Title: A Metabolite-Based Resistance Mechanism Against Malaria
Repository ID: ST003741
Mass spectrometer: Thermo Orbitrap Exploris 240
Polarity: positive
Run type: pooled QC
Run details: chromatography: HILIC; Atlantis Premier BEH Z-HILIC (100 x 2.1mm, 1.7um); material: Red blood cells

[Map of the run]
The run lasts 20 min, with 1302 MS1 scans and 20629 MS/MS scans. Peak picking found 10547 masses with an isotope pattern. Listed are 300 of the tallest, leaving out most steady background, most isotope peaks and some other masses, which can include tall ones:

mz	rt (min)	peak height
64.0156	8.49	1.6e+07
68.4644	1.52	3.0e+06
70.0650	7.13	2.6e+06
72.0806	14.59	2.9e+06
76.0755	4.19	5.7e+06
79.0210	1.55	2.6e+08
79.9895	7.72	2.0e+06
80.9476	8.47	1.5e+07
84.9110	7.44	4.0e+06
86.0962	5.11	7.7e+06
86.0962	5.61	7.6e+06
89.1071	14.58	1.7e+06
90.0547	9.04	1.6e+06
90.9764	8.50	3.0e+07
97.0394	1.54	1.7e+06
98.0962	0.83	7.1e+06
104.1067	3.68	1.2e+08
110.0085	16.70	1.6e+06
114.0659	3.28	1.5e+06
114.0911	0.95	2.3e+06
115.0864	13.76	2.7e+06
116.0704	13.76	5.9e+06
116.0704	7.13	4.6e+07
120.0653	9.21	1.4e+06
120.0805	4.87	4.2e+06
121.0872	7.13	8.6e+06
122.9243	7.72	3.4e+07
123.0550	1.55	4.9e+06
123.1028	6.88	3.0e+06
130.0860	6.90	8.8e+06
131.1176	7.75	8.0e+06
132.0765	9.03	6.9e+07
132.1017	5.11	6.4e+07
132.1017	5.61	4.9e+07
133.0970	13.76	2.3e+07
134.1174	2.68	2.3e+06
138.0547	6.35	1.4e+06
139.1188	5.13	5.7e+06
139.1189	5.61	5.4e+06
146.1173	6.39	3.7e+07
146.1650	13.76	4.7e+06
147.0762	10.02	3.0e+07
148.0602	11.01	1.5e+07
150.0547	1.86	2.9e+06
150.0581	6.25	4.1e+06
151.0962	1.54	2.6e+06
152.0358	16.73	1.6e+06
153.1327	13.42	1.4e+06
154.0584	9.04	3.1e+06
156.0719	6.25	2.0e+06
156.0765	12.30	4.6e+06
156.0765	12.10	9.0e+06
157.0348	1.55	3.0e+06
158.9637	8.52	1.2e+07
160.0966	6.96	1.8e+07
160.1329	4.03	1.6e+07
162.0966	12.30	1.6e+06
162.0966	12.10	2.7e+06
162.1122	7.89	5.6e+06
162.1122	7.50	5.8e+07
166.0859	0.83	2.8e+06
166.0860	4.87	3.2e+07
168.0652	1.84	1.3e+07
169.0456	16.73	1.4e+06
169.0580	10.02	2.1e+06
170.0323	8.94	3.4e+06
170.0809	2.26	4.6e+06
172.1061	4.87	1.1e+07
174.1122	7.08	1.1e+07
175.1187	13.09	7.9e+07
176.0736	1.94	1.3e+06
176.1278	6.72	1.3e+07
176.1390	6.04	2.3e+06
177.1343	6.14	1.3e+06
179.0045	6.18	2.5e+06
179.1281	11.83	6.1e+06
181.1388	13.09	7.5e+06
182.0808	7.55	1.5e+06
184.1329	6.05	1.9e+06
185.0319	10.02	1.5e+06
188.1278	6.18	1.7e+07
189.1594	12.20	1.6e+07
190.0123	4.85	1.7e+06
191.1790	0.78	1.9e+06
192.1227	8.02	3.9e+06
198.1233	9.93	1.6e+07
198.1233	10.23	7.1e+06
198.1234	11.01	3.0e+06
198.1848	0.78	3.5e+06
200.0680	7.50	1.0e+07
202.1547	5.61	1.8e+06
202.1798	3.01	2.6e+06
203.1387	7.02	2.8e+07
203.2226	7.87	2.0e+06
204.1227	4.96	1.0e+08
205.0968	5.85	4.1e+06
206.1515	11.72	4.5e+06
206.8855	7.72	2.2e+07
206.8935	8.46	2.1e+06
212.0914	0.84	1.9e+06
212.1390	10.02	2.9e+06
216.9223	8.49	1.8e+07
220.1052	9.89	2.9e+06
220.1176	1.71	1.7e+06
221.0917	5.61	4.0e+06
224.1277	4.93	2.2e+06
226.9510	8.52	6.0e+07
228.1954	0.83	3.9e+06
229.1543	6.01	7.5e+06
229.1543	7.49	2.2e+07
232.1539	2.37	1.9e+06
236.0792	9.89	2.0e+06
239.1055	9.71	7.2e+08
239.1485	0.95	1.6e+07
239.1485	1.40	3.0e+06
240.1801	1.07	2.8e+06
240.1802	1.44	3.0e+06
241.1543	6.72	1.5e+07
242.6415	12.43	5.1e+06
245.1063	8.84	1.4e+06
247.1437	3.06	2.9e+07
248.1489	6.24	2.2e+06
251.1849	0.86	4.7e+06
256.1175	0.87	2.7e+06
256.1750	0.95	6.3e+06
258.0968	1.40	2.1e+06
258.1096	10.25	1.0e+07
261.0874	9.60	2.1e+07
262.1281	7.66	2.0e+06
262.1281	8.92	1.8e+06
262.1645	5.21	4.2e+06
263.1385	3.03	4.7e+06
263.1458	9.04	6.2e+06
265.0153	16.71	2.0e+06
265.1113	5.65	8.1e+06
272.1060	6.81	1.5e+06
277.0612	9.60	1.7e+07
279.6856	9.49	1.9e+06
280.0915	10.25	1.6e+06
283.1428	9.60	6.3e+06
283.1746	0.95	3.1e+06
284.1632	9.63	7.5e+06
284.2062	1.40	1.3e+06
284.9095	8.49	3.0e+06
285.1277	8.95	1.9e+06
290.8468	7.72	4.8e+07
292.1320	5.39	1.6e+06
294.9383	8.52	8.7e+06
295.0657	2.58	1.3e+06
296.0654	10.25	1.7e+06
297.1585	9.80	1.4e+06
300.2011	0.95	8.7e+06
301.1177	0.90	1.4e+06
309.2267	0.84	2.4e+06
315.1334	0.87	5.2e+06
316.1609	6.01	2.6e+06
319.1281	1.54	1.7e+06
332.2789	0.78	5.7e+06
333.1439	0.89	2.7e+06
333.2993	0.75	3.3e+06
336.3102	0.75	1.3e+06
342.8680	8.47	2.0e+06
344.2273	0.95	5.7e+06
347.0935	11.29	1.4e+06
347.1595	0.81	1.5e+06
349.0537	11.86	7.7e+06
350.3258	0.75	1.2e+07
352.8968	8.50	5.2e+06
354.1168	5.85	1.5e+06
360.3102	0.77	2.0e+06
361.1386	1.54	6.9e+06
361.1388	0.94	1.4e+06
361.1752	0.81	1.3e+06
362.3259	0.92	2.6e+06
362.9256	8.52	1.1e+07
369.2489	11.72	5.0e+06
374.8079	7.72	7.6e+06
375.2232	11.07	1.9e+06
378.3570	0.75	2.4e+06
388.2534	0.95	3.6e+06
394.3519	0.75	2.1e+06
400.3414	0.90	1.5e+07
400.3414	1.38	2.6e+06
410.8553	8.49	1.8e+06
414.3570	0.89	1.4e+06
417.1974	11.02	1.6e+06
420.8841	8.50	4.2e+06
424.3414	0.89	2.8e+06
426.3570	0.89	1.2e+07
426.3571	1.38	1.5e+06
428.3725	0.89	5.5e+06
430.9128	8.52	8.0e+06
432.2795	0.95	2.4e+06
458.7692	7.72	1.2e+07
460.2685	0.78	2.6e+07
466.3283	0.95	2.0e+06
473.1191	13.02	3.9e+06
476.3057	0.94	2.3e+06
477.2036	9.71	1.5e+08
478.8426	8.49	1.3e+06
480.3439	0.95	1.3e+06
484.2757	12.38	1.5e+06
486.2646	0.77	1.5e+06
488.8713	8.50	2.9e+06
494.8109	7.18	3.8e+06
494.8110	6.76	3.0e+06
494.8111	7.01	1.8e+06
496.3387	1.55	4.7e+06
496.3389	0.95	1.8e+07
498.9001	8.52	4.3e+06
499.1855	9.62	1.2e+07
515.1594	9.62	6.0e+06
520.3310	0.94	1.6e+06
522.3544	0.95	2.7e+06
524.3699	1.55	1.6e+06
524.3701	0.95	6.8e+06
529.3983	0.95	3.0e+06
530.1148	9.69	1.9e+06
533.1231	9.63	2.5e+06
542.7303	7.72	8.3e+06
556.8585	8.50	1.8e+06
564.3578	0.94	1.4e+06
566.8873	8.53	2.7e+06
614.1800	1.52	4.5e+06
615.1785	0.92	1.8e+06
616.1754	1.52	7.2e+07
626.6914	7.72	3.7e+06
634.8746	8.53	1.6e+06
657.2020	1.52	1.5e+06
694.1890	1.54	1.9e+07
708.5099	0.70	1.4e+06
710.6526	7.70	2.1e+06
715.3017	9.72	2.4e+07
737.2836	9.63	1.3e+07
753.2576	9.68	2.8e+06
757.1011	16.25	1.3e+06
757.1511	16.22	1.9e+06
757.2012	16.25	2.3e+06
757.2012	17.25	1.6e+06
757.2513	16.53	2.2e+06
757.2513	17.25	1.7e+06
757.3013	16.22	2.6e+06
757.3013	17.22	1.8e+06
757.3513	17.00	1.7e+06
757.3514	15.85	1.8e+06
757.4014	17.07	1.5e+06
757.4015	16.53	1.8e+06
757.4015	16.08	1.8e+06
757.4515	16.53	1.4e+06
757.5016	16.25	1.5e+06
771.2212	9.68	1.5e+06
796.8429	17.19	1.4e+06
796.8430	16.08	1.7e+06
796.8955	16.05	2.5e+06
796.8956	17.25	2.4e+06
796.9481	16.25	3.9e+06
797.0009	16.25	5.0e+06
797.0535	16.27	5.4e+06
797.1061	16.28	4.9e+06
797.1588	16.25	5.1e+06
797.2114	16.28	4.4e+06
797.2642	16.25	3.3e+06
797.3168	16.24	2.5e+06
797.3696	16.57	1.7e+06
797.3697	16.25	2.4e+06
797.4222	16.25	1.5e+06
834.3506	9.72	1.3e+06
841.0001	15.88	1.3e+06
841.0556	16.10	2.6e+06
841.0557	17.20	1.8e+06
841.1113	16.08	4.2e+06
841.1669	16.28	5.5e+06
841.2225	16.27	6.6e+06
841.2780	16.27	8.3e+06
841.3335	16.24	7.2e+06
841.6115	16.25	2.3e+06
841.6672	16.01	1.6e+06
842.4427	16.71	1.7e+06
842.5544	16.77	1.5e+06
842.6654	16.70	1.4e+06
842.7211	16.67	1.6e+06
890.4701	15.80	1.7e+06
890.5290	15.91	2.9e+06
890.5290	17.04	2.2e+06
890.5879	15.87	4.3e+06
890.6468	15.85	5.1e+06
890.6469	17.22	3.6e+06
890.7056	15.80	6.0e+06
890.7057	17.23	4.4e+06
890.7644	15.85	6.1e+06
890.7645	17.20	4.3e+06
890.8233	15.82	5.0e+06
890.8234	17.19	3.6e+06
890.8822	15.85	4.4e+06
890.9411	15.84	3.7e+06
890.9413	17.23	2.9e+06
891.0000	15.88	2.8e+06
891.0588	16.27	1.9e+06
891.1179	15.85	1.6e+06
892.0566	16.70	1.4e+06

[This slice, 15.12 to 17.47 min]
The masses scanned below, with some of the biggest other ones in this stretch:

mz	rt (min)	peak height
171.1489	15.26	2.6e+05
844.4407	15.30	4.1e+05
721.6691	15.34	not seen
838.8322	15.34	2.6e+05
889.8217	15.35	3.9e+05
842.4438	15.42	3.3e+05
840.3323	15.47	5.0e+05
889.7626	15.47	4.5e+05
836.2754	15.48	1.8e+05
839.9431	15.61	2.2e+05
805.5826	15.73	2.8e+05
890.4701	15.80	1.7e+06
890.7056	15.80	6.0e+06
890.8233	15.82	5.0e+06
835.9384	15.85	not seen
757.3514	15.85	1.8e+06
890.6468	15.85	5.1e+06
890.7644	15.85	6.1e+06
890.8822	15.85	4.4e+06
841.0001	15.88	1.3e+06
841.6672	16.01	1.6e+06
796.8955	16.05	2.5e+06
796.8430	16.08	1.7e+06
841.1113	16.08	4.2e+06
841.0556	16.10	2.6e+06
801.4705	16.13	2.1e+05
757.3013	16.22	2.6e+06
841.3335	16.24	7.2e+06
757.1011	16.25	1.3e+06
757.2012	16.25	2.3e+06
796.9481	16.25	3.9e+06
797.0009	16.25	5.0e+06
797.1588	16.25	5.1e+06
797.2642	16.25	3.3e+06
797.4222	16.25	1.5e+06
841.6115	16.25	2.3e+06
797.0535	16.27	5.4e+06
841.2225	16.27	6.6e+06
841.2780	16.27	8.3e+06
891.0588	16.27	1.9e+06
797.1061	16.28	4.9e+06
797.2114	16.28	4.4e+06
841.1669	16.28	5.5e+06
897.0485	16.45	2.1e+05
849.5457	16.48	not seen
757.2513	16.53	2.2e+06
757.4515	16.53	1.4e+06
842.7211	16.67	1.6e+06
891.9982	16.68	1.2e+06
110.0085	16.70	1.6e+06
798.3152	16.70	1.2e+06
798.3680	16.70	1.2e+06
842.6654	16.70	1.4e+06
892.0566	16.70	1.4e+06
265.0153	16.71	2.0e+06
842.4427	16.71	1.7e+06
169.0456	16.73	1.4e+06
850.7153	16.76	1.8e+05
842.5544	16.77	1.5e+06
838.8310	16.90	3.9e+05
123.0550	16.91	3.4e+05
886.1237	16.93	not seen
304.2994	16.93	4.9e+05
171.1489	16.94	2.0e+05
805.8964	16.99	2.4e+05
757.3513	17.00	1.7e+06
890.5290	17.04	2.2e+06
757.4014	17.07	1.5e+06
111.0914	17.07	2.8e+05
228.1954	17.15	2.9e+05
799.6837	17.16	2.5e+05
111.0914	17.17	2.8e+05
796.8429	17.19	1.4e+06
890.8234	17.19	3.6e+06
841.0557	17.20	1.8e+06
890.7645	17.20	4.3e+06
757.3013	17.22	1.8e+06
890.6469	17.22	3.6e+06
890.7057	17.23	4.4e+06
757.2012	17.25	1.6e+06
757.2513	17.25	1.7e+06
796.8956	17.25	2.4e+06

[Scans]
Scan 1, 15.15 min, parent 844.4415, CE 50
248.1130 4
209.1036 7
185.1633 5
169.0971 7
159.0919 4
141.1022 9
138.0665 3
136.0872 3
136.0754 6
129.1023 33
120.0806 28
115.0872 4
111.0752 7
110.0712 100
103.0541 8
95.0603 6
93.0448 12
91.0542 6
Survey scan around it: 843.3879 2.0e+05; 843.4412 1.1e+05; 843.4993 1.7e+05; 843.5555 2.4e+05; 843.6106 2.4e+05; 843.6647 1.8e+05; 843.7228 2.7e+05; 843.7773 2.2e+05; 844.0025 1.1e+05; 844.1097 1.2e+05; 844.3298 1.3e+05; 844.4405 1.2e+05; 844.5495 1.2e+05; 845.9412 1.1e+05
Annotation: Fragments with one fitting formula: 169.0971 C8H13N2O2+, 141.1022 C7H13N2O+, 136.0754 C8H10NO+, 129.1023 C6H13N2O+, 120.0806 C8H10N+, 110.0712 C5H8N3+, 103.0541 C8H7+, 95.0603 C5H7N2+, 93.0448 C5H5N2+, 91.0542 C7H7+. Possible markers: 120.0806 (phenylalanine immonium), 110.0712 (histidine immonium). The spectrum may be mixed.

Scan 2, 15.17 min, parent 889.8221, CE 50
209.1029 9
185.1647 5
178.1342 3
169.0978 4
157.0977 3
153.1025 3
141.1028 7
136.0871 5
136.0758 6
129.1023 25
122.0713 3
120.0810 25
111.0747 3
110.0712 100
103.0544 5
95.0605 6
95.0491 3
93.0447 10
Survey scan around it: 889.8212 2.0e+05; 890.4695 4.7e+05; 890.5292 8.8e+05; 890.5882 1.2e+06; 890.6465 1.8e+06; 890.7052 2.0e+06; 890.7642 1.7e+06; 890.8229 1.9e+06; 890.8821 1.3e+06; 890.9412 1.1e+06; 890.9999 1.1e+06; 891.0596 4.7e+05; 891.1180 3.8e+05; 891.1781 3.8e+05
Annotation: Fragments with one fitting formula: 136.0758 C8H10NO+, 129.1023 C6H13N2O+, 120.0810 C8H10N+, 110.0712 C5H8N3+, 95.0605 C5H7N2+, 93.0447 C5H5N2+. Possible markers: 120.0810 (phenylalanine immonium), 110.0712 (histidine immonium). The spectrum may be mixed.

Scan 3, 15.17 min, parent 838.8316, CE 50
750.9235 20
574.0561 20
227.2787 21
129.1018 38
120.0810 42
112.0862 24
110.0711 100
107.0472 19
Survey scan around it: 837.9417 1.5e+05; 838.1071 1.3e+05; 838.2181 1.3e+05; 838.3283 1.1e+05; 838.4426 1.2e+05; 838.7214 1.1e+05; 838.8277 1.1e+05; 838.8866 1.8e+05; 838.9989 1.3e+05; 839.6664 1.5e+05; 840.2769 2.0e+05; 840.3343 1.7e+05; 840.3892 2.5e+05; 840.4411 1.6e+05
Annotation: Fragments with one fitting formula: 129.1018 C6H13N2O+, 120.0810 C8H10N+, 110.0711 C5H8N3+. Possible markers: 120.0810 (phenylalanine immonium), 110.0711 (histidine immonium). The spectrum may be mixed.

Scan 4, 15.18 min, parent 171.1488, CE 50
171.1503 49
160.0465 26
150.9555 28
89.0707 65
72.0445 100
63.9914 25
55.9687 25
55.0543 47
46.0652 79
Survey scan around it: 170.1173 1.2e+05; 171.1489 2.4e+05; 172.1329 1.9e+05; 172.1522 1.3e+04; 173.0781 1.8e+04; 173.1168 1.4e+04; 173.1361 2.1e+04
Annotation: [M+H]+ of C9H18N2O, probably 3-Cyclohexyl-1,1-dimethylurea, CN(C)C(=O)NC1CCCCC1. Confidence 0.88. Likely class: Organic carbonic acids and derivatives.
Ranked candidates for C9H18N2O [M+H]+:
3-Cyclohexyl-1,1-dimethylurea, CN(C)C(=O)NC1CCCCC1 88%
not listed 12%
Fragment ions:
46.0652: C2H8N+
55.0543: C4H7+
72.0445: C3H6NO+
89.0707: C3H9N2O+
171.1503: precursor

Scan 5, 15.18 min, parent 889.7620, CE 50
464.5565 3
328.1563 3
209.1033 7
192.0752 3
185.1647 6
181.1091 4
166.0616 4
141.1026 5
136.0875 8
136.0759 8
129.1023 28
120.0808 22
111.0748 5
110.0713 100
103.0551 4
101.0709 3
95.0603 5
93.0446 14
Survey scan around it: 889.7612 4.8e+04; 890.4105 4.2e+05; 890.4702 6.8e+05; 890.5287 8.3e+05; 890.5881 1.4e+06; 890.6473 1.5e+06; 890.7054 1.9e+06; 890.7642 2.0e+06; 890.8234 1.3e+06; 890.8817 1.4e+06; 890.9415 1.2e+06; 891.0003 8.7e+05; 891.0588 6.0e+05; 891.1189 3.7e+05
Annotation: Fragments with one fitting formula: 136.0759 C8H10NO+, 129.1023 C6H13N2O+, 120.0808 C8H10N+, 110.0713 C5H8N3+, 93.0446 C5H5N2+. Possible markers: 120.0808 (phenylalanine immonium), 110.0713 (histidine immonium). The spectrum may be mixed.

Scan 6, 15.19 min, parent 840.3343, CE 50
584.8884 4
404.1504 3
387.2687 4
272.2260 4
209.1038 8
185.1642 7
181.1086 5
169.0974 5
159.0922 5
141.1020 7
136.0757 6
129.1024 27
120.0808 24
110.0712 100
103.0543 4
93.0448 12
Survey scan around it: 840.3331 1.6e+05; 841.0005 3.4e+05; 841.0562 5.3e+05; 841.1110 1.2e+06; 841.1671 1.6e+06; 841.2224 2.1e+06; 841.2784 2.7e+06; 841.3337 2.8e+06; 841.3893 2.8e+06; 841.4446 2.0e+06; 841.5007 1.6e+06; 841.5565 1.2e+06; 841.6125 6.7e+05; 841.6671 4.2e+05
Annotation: Fragments with one fitting formula: 141.1020 C7H13N2O+, 136.0757 C8H10NO+, 129.1024 C6H13N2O+, 120.0808 C8H10N+, 110.0712 C5H8N3+, 93.0448 C5H5N2+. Possible markers: 120.0808 (phenylalanine immonium), 110.0712 (histidine immonium). The spectrum may be mixed.

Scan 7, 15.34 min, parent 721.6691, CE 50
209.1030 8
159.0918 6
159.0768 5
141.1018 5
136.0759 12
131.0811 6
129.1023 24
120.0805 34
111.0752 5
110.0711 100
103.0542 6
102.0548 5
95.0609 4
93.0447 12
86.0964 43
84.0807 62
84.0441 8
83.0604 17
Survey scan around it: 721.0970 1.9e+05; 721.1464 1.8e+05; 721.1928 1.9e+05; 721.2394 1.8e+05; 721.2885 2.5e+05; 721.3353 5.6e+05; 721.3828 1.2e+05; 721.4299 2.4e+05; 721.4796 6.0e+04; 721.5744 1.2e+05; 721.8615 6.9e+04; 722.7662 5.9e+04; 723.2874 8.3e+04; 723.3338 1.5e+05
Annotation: Fragments with one fitting formula: 159.0918 C10H11N2+, 136.0759 C8H10NO+, 131.0811 C5H11N2O2+, 129.1023 C6H13N2O+, 120.0805 C8H10N+, 110.0711 C5H8N3+, 103.0542 C8H7+, 93.0447 C5H5N2+, 86.0964 C5H12N+, 84.0807 C5H10N+, 84.0441 C4H6NO+, 83.0604 C4H7N2+. Possible markers: 120.0805 (phenylalanine immonium), 110.0711 (histidine immonium), 86.0964 (leucine or isoleucine immonium).

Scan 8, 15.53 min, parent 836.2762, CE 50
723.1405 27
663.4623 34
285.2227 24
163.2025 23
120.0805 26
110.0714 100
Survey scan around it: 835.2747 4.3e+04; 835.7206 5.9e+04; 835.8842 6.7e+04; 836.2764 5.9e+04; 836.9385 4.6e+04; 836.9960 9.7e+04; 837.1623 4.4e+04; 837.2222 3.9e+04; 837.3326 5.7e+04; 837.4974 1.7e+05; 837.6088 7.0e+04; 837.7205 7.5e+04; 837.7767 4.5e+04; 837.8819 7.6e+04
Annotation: Fragments with one fitting formula: 120.0805 C8H10N+, 110.0714 C5H8N3+. Possible markers: 120.0805 (phenylalanine immonium), 110.0714 (histidine immonium). The spectrum may be mixed.

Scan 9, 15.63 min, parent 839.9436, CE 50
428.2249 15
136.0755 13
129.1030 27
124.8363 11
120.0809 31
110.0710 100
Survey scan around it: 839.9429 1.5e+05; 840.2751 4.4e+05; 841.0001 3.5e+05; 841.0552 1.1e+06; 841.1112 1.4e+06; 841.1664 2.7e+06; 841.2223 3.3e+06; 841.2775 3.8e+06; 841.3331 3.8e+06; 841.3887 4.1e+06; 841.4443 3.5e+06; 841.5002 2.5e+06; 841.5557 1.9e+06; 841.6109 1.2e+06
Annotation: Fragments with one fitting formula: 136.0755 C8H10NO+, 120.0809 C8H10N+, 110.0710 C5H8N3+. Possible markers: 120.0809 (phenylalanine immonium), 110.0710 (histidine immonium). The spectrum may be mixed.

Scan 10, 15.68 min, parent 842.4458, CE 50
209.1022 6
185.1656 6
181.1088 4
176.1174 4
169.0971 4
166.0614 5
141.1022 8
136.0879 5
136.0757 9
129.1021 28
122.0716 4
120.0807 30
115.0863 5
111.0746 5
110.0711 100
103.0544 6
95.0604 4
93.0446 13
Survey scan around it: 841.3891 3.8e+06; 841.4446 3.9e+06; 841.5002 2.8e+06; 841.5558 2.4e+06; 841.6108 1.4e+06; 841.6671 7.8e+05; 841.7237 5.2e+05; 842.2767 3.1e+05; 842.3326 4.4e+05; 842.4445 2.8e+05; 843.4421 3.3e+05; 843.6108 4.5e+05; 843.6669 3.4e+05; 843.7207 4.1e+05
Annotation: Fragments with one fitting formula: 141.1022 C7H13N2O+, 136.0757 C8H10NO+, 129.1021 C6H13N2O+, 120.0807 C8H10N+, 110.0711 C5H8N3+, 103.0544 C8H7+, 93.0446 C5H5N2+. Possible markers: 120.0807 (phenylalanine immonium), 110.0711 (histidine immonium). The spectrum may be mixed.

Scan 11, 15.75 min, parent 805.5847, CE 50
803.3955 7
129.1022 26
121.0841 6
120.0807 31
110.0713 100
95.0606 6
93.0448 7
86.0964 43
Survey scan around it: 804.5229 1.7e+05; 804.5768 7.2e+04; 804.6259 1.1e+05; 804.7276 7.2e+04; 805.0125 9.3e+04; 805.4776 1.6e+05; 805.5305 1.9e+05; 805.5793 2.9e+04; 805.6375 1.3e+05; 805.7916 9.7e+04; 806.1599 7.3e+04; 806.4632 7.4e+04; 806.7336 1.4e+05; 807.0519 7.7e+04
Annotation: Fragments with one fitting formula: 129.1022 C6H13N2O+, 120.0807 C8H10N+, 110.0713 C5H8N3+, 95.0606 C5H7N2+, 93.0448 C5H5N2+, 86.0964 C5H12N+. Possible markers: 120.0807 (phenylalanine immonium), 110.0713 (histidine immonium), 86.0964 (leucine or isoleucine immonium). The spectrum may be mixed.

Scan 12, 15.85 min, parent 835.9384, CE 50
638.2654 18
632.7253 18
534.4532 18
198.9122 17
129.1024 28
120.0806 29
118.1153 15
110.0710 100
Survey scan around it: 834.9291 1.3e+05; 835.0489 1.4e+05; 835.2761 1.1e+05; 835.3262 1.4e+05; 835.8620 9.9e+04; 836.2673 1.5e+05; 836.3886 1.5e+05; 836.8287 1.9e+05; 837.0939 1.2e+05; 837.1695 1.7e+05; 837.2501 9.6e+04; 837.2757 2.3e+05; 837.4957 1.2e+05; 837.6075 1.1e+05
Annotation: Fragments with one fitting formula: 129.1024 C6H13N2O+, 120.0806 C8H10N+, 110.0710 C5H8N3+. Possible markers: 120.0806 (phenylalanine immonium), 110.0710 (histidine immonium).

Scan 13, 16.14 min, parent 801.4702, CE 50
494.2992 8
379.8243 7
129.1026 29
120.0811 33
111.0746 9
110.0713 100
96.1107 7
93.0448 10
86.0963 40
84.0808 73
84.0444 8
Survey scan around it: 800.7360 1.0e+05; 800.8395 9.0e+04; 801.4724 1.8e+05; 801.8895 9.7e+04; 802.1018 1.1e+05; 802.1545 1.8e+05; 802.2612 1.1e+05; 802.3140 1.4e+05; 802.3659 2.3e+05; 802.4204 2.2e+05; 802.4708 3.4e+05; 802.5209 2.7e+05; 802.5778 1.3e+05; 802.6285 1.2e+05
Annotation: Fragments with one fitting formula: 129.1026 C6H13N2O+, 120.0811 C8H10N+, 110.0713 C5H8N3+, 93.0448 C5H5N2+, 86.0963 C5H12N+, 84.0808 C5H10N+, 84.0444 C4H6NO+. Possible markers: 120.0811 (phenylalanine immonium), 110.0713 (histidine immonium), 86.0963 (leucine or isoleucine immonium). The spectrum may be mixed.

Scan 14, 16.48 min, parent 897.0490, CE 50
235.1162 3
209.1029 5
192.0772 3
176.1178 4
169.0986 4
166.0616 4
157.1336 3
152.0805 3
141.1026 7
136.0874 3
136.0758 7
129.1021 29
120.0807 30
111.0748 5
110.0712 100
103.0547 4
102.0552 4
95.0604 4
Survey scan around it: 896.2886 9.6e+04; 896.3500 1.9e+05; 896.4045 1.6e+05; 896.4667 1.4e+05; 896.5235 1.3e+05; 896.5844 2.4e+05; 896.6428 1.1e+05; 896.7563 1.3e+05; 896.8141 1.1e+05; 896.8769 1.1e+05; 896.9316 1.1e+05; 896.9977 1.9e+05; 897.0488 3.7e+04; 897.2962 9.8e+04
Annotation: Fragments with one fitting formula: 136.0758 C8H10NO+, 129.1021 C6H13N2O+, 120.0807 C8H10N+, 110.0712 C5H8N3+. Possible markers: 120.0807 (phenylalanine immonium), 110.0712 (histidine immonium). The spectrum may be mixed.

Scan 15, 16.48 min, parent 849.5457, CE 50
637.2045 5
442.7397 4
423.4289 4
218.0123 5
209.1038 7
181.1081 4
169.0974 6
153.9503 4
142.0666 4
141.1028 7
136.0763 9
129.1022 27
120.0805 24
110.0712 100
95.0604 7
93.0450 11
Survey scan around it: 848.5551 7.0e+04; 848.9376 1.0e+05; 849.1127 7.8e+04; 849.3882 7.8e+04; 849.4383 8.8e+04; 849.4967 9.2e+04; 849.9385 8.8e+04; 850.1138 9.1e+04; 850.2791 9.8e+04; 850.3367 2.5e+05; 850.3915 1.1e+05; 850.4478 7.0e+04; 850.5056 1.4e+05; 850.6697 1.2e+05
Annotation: Fragments with one fitting formula: 169.0974 C8H13N2O2+, 129.1022 C6H13N2O+, 120.0805 C8H10N+, 110.0712 C5H8N3+, 95.0604 C5H7N2+, 93.0450 C5H5N2+. Possible markers: 120.0805 (phenylalanine immonium), 110.0712 (histidine immonium).

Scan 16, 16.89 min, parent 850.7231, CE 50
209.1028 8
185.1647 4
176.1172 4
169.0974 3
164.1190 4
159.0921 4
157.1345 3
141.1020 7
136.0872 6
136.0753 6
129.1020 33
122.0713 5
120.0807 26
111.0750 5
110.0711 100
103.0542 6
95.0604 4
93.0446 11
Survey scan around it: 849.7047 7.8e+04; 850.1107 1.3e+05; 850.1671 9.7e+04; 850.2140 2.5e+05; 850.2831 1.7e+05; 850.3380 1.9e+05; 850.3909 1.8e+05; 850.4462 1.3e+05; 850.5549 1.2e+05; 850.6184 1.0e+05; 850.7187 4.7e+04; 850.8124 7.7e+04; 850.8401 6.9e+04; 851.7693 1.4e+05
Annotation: Fragments with one fitting formula: 141.1020 C7H13N2O+, 136.0872 C7H10N3+, 136.0753 C8H10NO+, 129.1020 C6H13N2O+, 122.0713 C6H8N3+, 120.0807 C8H10N+, 110.0711 C5H8N3+, 103.0542 C8H7+, 93.0446 C5H5N2+. Possible markers: 120.0807 (phenylalanine immonium), 110.0711 (histidine immonium). The spectrum may be mixed.

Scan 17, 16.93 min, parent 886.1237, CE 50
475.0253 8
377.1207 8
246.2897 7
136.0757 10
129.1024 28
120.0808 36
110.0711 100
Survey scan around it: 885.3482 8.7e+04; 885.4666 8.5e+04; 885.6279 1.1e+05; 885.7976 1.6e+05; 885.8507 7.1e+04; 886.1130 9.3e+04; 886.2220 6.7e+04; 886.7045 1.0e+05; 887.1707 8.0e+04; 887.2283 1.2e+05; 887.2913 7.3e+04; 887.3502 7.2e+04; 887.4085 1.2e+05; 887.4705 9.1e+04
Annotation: Fragments with one fitting formula: 136.0757 C8H10NO+, 129.1024 C6H13N2O+, 120.0808 C8H10N+, 110.0711 C5H8N3+. Possible markers: 120.0808 (phenylalanine immonium), 110.0711 (histidine immonium).

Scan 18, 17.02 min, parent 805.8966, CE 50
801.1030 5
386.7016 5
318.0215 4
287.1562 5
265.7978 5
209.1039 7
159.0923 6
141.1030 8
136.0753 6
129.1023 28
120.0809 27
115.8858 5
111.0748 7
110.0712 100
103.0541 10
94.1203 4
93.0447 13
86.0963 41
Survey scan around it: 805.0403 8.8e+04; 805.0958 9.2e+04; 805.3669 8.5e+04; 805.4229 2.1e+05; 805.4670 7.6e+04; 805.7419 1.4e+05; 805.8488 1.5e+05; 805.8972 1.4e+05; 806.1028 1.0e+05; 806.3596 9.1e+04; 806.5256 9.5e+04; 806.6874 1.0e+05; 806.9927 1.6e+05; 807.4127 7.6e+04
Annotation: Fragments with one fitting formula: 136.0753 C8H10NO+, 129.1023 C6H13N2O+, 120.0809 C8H10N+, 110.0712 C5H8N3+, 103.0541 C8H7+, 93.0447 C5H5N2+, 86.0963 C5H12N+. Possible markers: 120.0809 (phenylalanine immonium), 110.0712 (histidine immonium), 86.0963 (leucine or isoleucine immonium). The spectrum may be mixed.

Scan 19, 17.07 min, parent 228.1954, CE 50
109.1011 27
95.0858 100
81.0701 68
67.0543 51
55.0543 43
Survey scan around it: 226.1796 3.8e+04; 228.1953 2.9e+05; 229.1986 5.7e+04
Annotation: The ion is C13H26NO2+. Confidence 1.00.
Fragment ions:
55.0543: C4H7+
67.0543: C5H7+
81.0701: C6H9+
95.0858: C7H11+
109.1011: C8H13+

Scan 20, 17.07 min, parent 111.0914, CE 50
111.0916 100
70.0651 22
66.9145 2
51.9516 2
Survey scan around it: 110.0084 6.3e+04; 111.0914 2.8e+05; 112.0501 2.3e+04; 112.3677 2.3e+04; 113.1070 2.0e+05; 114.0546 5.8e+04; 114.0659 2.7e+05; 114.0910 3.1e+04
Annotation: The ion is C6H11N2+. Confidence 0.99.
Fragment ions:
70.0651: C4H8N+
111.0916: precursor

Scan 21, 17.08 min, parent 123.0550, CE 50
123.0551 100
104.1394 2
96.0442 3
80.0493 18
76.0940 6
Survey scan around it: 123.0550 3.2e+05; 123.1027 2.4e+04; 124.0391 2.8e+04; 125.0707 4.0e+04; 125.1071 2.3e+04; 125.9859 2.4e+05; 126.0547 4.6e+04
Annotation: C6H7N2O+; most likely C6H6N2O as [M+H]+. No structure assigned. Confidence 0.96.
Fragment ions:
80.0493: C5H6N+
96.0442: C5H6NO+
123.0551: precursor

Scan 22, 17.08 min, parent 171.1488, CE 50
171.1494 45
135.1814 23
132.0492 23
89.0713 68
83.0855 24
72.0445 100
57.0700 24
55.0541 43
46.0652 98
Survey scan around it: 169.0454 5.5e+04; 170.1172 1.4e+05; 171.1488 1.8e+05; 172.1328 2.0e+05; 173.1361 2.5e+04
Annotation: 3-Cyclohexyl-1,1-dimethylurea, CN(C)C(=O)NC1CCCCC1; C9H18N2O, [M+H]+. No standard was run. Confidence 0.91. Likely class: Organic carbonic acids and derivatives.
Ranked candidates for C9H18N2O [M+H]+:
3-Cyclohexyl-1,1-dimethylurea, CN(C)C(=O)NC1CCCCC1 91%
not listed 9%
Fragment ions:
46.0652: C2H8N+
55.0541: C4H7+
57.0700: C4H9+
72.0445: C3H6NO+
83.0855: C6H11+ (*C1CCCCC1)
89.0713: C3H9N2O+
171.1494: precursor

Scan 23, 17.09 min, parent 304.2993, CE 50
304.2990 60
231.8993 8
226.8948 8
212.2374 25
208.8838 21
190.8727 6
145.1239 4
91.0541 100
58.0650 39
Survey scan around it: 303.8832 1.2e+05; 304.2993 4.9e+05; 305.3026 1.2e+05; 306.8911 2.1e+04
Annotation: Benzododecinium, CCCCCCCCCCCC[N+](C)(C)Cc1ccccc1 or a close isomer (C21H38N, [M]+). Confidence 0.97. Likely class: Benzene and substituted derivatives.
Ranked candidates for C21H38N [M]+:
Benzododecinium, CCCCCCCCCCCC[N+](C)(C)Cc1ccccc1 49%
not listed 51%
Fragment ions:
58.0650: C3H8N+
91.0541: C7H7+
212.2374: C14H30N+
304.2990: precursor

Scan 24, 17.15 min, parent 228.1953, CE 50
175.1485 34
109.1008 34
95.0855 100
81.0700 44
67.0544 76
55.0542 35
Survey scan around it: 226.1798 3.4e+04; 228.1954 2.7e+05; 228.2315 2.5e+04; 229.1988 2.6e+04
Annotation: The ion is C13H26NO2+. Confidence 1.00.
Fragment ions:
55.0542: C4H7+
67.0544: C5H7+
81.0700: C6H9+
95.0855: C7H11+
109.1008: C8H13+
175.1485: C13H19+

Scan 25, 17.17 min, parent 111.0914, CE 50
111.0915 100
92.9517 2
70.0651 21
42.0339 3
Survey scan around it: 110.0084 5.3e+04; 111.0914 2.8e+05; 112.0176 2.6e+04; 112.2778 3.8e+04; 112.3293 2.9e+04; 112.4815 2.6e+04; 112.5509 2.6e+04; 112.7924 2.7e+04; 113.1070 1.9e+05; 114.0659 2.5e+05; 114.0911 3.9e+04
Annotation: The ion is C6H11N2+. Confidence 0.99.
Fragment ions:
42.0339: C2H4N+
70.0651: C4H8N+
111.0915: precursor

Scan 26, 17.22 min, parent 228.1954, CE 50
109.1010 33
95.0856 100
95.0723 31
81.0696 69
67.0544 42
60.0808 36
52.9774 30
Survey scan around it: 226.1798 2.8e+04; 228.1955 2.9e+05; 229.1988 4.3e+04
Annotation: The ion is C13H26NO2+. Confidence 1.00.
Fragment ions:
67.0544: C5H7+
81.0696: C6H9+
95.0856: C7H11+
109.1010: C8H13+

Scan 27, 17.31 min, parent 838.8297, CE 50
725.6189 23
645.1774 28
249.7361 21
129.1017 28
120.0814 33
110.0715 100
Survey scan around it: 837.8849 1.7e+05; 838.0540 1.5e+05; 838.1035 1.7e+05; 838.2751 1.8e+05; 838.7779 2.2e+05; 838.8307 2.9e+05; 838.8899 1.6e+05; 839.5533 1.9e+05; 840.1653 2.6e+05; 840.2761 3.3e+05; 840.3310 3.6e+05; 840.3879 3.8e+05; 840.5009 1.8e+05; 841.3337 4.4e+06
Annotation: Fragments with one fitting formula: 129.1017 C6H13N2O+, 110.0715 C5H8N3+. Possible markers: 110.0715 (histidine immonium). The spectrum may be mixed.

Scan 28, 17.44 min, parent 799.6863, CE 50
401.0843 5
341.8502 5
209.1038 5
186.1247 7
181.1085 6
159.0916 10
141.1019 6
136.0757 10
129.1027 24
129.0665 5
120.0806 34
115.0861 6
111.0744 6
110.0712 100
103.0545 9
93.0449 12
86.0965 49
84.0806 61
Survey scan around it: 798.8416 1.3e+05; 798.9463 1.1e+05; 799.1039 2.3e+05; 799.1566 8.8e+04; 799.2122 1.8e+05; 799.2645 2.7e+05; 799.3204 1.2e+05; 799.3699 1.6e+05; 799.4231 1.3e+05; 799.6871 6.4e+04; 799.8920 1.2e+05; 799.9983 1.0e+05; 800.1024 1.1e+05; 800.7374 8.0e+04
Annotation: Fragments with one fitting formula: 159.0916 C10H11N2+, 141.1019 C7H13N2O+, 136.0757 C8H10NO+, 120.0806 C8H10N+, 115.0861 C5H11N2O+, 110.0712 C5H8N3+, 103.0545 C8H7+, 93.0449 C5H5N2+, 86.0965 C5H12N+, 84.0806 C5H10N+. Possible markers: 120.0806 (phenylalanine immonium), 110.0712 (histidine immonium), 86.0965 (leucine or isoleucine immonium). The spectrum may be mixed.

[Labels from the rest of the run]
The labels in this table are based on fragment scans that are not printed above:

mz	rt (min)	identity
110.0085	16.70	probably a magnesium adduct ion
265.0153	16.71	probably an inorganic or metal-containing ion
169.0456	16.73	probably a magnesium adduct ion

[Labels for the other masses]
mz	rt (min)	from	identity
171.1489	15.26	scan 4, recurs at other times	likely 3-Cyclohexyl-1,1-dimethylurea, C9H18N2O [M+H]+ (perhaps background, or a peak's tail)
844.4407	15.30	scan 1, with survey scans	probably an isotope peak of 844.1072
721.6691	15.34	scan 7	unknown
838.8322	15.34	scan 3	unknown
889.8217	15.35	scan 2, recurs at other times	unknown (perhaps background, or a peak's tail)
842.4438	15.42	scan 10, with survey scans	probably an isotope peak of 841.9442
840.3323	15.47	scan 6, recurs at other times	unknown (perhaps background, or a peak's tail)
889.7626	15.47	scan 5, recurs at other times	unknown (perhaps background, or a peak's tail)
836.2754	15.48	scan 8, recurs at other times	unknown (perhaps background, or a peak's tail)
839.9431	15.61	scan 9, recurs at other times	unknown (perhaps background, or a peak's tail)
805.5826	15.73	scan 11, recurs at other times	unknown (perhaps background, or a peak's tail)
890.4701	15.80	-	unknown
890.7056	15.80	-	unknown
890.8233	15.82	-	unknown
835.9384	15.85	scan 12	unknown
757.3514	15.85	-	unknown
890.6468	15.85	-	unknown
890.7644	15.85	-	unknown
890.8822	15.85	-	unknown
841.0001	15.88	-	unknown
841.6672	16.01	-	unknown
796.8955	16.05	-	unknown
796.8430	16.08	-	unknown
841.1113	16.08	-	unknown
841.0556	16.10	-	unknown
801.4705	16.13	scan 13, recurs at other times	unknown (perhaps background, or a peak's tail)
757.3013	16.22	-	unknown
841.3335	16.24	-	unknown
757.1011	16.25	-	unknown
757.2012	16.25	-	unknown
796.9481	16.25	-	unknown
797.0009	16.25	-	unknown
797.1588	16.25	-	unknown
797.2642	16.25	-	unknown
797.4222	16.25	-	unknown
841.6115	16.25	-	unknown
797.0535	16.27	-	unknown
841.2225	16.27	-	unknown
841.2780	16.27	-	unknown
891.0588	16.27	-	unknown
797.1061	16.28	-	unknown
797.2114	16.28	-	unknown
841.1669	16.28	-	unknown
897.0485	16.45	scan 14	unknown
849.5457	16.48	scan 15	unknown
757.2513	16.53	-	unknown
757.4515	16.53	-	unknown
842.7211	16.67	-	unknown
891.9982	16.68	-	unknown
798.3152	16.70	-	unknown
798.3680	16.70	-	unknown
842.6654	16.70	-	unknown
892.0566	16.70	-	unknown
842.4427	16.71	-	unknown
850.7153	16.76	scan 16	unknown
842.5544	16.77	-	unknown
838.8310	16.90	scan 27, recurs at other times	unknown (perhaps background, or a peak's tail)
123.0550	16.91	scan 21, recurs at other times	probably C6H6N2O [M+H]+ (perhaps background, or a peak's tail)
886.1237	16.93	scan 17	unknown
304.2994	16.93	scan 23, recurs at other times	Benzododecinium or an isomer, C21H38N [M]+, usually a lab contaminant (perhaps background, or a peak's tail)
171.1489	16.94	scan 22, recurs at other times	3-Cyclohexyl-1,1-dimethylurea, C9H18N2O [M+H]+ (perhaps background, or a peak's tail)
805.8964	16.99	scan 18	unknown
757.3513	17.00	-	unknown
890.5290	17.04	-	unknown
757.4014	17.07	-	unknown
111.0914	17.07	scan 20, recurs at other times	C6H11N2+ (perhaps background, or a peak's tail)
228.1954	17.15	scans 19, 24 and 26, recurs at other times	C13H26NO2+ (perhaps background, or a peak's tail)
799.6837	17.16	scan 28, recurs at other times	unknown (perhaps background, or a peak's tail)
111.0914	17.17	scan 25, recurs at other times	C6H11N2+ (perhaps background, or a peak's tail)
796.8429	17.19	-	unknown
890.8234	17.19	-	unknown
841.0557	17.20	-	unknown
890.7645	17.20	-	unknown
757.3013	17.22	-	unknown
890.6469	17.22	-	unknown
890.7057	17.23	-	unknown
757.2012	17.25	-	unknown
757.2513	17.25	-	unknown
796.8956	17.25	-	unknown